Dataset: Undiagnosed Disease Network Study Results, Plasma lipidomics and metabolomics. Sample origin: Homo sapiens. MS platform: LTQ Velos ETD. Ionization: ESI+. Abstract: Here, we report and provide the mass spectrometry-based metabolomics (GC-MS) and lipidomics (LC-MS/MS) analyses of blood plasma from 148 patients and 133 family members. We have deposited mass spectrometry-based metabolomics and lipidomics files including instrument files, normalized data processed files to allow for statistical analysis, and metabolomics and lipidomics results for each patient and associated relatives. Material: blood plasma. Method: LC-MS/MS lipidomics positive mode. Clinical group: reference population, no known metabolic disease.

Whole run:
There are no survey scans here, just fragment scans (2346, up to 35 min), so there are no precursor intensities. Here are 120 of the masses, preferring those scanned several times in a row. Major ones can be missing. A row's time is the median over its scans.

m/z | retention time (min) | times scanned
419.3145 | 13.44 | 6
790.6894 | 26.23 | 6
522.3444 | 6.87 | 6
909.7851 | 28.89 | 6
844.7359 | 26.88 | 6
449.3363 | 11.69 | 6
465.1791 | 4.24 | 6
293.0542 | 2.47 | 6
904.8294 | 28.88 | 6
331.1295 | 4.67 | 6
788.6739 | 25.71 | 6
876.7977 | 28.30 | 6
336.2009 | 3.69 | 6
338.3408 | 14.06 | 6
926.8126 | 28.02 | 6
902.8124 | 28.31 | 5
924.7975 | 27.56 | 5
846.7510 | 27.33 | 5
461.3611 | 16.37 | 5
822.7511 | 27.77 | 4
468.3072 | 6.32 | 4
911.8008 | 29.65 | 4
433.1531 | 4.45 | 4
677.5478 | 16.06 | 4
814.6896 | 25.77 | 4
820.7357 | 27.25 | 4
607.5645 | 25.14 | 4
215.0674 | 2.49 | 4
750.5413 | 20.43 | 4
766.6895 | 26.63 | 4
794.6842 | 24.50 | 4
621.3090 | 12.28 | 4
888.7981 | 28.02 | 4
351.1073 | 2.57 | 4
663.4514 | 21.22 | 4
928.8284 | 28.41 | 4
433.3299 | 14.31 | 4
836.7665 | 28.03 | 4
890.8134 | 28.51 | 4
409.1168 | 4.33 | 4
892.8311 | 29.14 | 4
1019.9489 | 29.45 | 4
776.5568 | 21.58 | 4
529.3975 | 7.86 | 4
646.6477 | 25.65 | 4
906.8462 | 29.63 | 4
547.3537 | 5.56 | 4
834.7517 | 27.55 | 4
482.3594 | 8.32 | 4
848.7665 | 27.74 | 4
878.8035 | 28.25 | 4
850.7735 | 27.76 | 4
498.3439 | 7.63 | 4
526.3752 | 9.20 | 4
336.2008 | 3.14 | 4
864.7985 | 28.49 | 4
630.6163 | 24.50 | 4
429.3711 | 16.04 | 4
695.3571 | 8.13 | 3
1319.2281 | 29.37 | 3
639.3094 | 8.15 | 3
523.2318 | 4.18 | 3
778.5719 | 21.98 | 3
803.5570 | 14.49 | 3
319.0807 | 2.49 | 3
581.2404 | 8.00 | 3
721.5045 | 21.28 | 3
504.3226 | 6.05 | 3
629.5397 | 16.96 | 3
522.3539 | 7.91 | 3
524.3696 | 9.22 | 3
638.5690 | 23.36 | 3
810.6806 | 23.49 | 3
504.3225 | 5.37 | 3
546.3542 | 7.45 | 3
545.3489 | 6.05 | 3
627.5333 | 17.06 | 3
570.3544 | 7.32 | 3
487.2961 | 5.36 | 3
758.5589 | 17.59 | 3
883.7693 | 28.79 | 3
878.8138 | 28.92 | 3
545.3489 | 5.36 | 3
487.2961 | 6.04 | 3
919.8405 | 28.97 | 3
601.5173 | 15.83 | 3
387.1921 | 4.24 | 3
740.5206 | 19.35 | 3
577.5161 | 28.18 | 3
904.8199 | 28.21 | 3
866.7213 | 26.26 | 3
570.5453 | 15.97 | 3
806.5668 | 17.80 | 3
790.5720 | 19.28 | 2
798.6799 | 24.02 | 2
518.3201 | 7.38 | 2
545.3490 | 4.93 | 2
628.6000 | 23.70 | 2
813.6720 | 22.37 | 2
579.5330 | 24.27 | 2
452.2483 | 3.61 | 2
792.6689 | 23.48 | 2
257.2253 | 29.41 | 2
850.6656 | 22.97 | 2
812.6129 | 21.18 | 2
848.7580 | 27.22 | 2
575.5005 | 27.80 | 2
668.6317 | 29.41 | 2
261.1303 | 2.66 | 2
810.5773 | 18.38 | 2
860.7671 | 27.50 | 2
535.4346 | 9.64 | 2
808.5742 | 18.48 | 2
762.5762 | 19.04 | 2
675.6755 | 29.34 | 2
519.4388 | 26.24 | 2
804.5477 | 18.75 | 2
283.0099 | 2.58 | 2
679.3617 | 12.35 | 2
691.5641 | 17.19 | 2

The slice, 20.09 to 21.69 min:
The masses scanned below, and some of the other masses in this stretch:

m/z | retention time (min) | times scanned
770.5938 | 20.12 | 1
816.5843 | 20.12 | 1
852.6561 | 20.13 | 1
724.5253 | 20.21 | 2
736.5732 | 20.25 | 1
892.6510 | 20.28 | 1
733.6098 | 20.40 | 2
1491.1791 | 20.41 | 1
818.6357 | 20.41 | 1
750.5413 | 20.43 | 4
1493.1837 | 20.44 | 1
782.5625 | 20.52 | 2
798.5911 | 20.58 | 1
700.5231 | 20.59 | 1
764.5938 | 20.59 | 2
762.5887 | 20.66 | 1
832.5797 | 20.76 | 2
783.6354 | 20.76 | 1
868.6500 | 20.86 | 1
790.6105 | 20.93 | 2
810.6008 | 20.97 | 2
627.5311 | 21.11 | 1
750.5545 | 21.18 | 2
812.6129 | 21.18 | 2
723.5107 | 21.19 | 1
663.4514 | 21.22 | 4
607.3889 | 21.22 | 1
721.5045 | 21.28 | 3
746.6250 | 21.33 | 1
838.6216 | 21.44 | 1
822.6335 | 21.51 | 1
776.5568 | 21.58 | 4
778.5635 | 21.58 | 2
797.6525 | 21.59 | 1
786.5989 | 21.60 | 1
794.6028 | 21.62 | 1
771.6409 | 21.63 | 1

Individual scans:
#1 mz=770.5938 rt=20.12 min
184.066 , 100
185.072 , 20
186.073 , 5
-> Tentative composition C44H83NO7P+. What was isolated is the M+2 isotope of that ion.

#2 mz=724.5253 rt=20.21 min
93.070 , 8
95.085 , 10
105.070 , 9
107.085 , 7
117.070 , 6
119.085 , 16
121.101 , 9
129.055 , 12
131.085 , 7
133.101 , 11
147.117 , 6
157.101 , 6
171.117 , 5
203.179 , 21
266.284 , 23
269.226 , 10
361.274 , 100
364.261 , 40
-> Ion formula C41H75NO7P+; adduct and structure open. Likely class: Glycerophospholipids.
Annotated peaks: 93.070 = C7H9+; 95.085 = C7H11+; 105.070 = C8H9+; 107.085 = C8H11+; 117.070 = C9H9+; 119.085 = C9H11+; 121.101 = C9H13+; 129.055 = C6H9O3+; 131.085 = C10H11+; 133.101 = C10H13+; 147.117 = C11H15+; 157.101 = C12H13+; 171.117 = C13H15+; 203.179 = C15H23+; 266.284 = C18H36N+; 269.226 = C20H29+; 361.274 = C23H37O3+; 364.261 = C18H39NO4P+

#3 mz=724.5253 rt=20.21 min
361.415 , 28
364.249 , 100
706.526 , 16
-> Ion formula C41H75NO7P+; adduct and structure open. This scan alone may not settle the call.

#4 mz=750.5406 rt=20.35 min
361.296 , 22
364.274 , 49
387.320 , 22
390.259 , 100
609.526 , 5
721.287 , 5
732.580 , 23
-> Tentative composition C43H77NO7P+.

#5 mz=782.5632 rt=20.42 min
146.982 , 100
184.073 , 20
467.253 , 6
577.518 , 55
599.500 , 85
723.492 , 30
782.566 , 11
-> [M+Na]+ of PC 34:1, C42H82NO8P.
Annotated peaks: 146.982 = C2H5NaO4P+; 467.253 = C23H41NaO6P+; 577.518 = C37H69O4+; 723.492 = C39H73NaO8P+ loss of C3H9N; 782.566 = precursor

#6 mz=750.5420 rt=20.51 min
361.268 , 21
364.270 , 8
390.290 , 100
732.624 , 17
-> Tentative composition C43H77NO7P+. This scan alone may not settle the call.

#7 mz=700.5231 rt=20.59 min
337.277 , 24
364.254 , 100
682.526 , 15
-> Ion formula C39H75NO7P+; adduct and structure open. This scan alone may not settle the call.

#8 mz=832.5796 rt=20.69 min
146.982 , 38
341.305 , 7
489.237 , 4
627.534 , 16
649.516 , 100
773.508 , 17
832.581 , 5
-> A weak lead: PC 38:4, C46H84NO8P, [M+Na]+.
Annotated peaks: 146.982 = C2H5NaO4P+; 341.305 = C21H41O3+; 489.237 = C25H39NaO6P+; 627.534 = C41H71O4+; 773.508 = C43H75NaO8P+ loss of C3H9N; 832.581 = precursor

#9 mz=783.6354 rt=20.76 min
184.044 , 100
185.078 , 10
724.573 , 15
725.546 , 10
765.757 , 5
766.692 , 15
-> C45H88N2O6P+; most likely C45H87N2O6P as [M+H]+. No structure assigned. This scan alone may not settle the call.
Annotated peaks: 724.573 = C43H81O6P+•

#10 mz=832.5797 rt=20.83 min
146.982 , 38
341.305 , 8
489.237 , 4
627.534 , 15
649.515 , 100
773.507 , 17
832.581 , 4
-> A weak lead: PC 38:4, C46H84NO8P, [M+Na]+.
Annotated peaks: 146.982 = C2H5NaO4P+; 341.305 = C21H41O3+; 489.237 = C25H39NaO6P+; 627.534 = C41H71O4+; 773.507 = C43H75NaO8P+ loss of C3H9N; 832.581 = precursor

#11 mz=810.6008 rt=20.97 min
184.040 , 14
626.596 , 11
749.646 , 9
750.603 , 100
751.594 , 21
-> Tentative composition C46H85NO8P+.

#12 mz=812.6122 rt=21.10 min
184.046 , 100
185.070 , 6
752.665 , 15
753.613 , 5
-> Tentative composition C46H87NO8P+.

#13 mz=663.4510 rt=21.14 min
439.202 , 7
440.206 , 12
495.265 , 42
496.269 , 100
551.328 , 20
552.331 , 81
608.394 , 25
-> [M+H]+ of C42H63O4P, probably Tris(2,4-di-tert-butylphenyl)phosphate, CC(C)(C)c1ccc(OP(=O)(Oc2ccc(C(C)(C)C)cc2C(C)(C)C)Oc2ccc(C(C)(C)C)cc2C(C)(C)C)c(C(C)(C)C)c1.

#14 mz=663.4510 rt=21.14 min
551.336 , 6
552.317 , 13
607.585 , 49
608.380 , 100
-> Ion formula C42H64O4P+; adduct and structure open. This scan alone may not settle the call. Some main peaks are unassigned, so the spectrum may be mixed.

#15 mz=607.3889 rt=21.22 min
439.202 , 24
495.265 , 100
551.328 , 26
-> C38H56O4P+; most likely C38H55O4P as [M+H]+. No structure assigned. Likely class: Organic phosphoric acids and derivatives.
Annotated peaks: 439.202 = C26H32O4P+; 495.265 = C30H40O4P+; 551.328 = C34H48O4P+ loss of C4H8
Candidates for C38H55O4P [M+H]+, with the chance of each: CC(C)(C)c1ccc(OP(=O)(Oc2ccc(C(C)(C)C)cc2C(C)(C)C)Oc2ccc(C(C)(C)C)cc2C(C)(C)C)cc1 (in silico) (0.16); (2-tert-butylphenyl) bis(2,4-ditert-butylphenyl) phosphate, CC(C)(C)c1ccc(OP(=O)(Oc2ccccc2C(C)(C)C)Oc2ccc(C(C)(C)C)cc2C(C)(C)C)c(C(C)(C)C)c1 (0.04); something else (0.80)

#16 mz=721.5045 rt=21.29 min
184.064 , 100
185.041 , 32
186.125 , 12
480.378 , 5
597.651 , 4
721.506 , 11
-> Tentative composition C38H73O12+. This scan alone may not settle the call. Some main peaks are unassigned, so the spectrum may be mixed.

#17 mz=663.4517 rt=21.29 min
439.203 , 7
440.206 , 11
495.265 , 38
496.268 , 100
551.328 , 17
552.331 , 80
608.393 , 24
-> [M+H]+ of C42H63O4P, probably Tris(2,4-di-tert-butylphenyl)phosphate, CC(C)(C)c1ccc(OP(=O)(Oc2ccc(C(C)(C)C)cc2C(C)(C)C)Oc2ccc(C(C)(C)C)cc2C(C)(C)C)c(C(C)(C)C)c1.

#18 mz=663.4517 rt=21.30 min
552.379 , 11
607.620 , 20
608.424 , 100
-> Ion formula C42H64O4P+; adduct and structure open. This scan alone may not settle the call.

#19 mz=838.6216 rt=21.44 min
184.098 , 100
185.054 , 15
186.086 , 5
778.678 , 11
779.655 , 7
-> Tentative composition C48H87NO8P+. What was isolated is the M+2 isotope of that ion.

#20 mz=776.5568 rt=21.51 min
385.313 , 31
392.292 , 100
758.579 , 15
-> A weak lead: PE 40:5, C45H80NO8P, [M+H-H2O]+.
Annotated peaks: 392.292 = C20H43NO4P+

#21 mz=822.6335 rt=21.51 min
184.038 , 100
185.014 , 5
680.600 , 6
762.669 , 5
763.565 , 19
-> Tentative composition C48H89NO7P+. This scan alone may not settle the call.

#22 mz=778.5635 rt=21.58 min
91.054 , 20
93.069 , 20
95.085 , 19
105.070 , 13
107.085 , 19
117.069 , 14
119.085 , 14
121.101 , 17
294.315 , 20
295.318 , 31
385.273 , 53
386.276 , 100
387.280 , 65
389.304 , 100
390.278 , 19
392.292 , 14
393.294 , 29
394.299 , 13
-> Tentative composition C45H79NO7P+. What was isolated is the M+2 isotope of that ion.

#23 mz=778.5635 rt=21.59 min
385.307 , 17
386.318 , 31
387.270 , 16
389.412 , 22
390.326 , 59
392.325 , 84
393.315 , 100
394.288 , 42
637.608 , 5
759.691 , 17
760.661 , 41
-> Tentative composition C45H79NO7P+. What was isolated is the M+2 isotope of that ion.

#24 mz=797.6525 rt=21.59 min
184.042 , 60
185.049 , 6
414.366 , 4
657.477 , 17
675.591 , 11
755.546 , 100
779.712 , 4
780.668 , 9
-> Tentative composition C46H90N2O6P+. This scan alone may not settle the call. Some main peaks are unassigned, so the spectrum may be mixed.

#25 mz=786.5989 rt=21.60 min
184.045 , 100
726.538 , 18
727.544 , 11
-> Tentative composition C44H85NO8P+. This scan alone may not settle the call.

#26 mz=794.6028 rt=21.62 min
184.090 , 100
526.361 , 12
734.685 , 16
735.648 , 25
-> Tentative composition C46H85NO7P+.

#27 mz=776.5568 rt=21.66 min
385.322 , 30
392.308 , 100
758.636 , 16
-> Ion formula C45H79NO7P+; adduct and structure open. Likely class: Glycerophospholipids. This scan alone may not settle the call.

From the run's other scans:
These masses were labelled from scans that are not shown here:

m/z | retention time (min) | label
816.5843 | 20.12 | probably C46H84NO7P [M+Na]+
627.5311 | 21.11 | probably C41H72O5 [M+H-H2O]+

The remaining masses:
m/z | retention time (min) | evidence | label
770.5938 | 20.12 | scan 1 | perhaps an isotope peak of C44H83NO7P+
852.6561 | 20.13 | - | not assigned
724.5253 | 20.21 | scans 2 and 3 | C41H75NO7P+
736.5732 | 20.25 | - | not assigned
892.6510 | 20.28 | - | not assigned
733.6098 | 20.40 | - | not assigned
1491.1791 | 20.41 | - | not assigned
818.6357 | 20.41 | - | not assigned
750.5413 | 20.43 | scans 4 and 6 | tentatively C43H77NO7P+
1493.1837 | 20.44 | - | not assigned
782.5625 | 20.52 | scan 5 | PC 34:1, C42H82NO8P [M+Na]+
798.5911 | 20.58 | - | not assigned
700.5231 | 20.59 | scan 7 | probably C39H75NO7P+
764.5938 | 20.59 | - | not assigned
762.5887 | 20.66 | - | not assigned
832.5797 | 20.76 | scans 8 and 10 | tentatively PC 38:4, C46H84NO8P [M+Na]+
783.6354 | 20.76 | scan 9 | probably C45H87N2O6P [M+H]+
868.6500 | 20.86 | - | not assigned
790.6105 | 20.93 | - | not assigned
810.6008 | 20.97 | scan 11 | tentatively C46H85NO8P+
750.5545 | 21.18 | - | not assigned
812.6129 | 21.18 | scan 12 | tentatively C46H87NO8P+
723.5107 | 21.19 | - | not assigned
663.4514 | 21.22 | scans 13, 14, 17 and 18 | likely Tris(2,4-di-tert-butylphenyl)phosphate, C42H63O4P [M+H]+, usually a lab contaminant
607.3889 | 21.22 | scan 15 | probably C38H55O4P [M+H]+
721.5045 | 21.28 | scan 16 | tentatively C38H73O12+ (the spectrum may be mixed)
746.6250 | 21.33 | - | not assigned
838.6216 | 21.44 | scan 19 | perhaps an isotope peak of C48H87NO8P+
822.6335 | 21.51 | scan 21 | tentatively C48H89NO7P+
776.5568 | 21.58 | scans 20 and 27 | tentatively PE 40:5, C45H80NO8P [M+H-H2O]+
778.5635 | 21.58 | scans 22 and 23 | perhaps an isotope peak of C45H79NO7P+
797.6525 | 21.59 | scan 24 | tentatively C46H90N2O6P+ (the spectrum may be mixed)
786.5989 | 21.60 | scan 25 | tentatively C44H85NO8P+
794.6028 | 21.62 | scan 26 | tentatively C46H85NO7P+
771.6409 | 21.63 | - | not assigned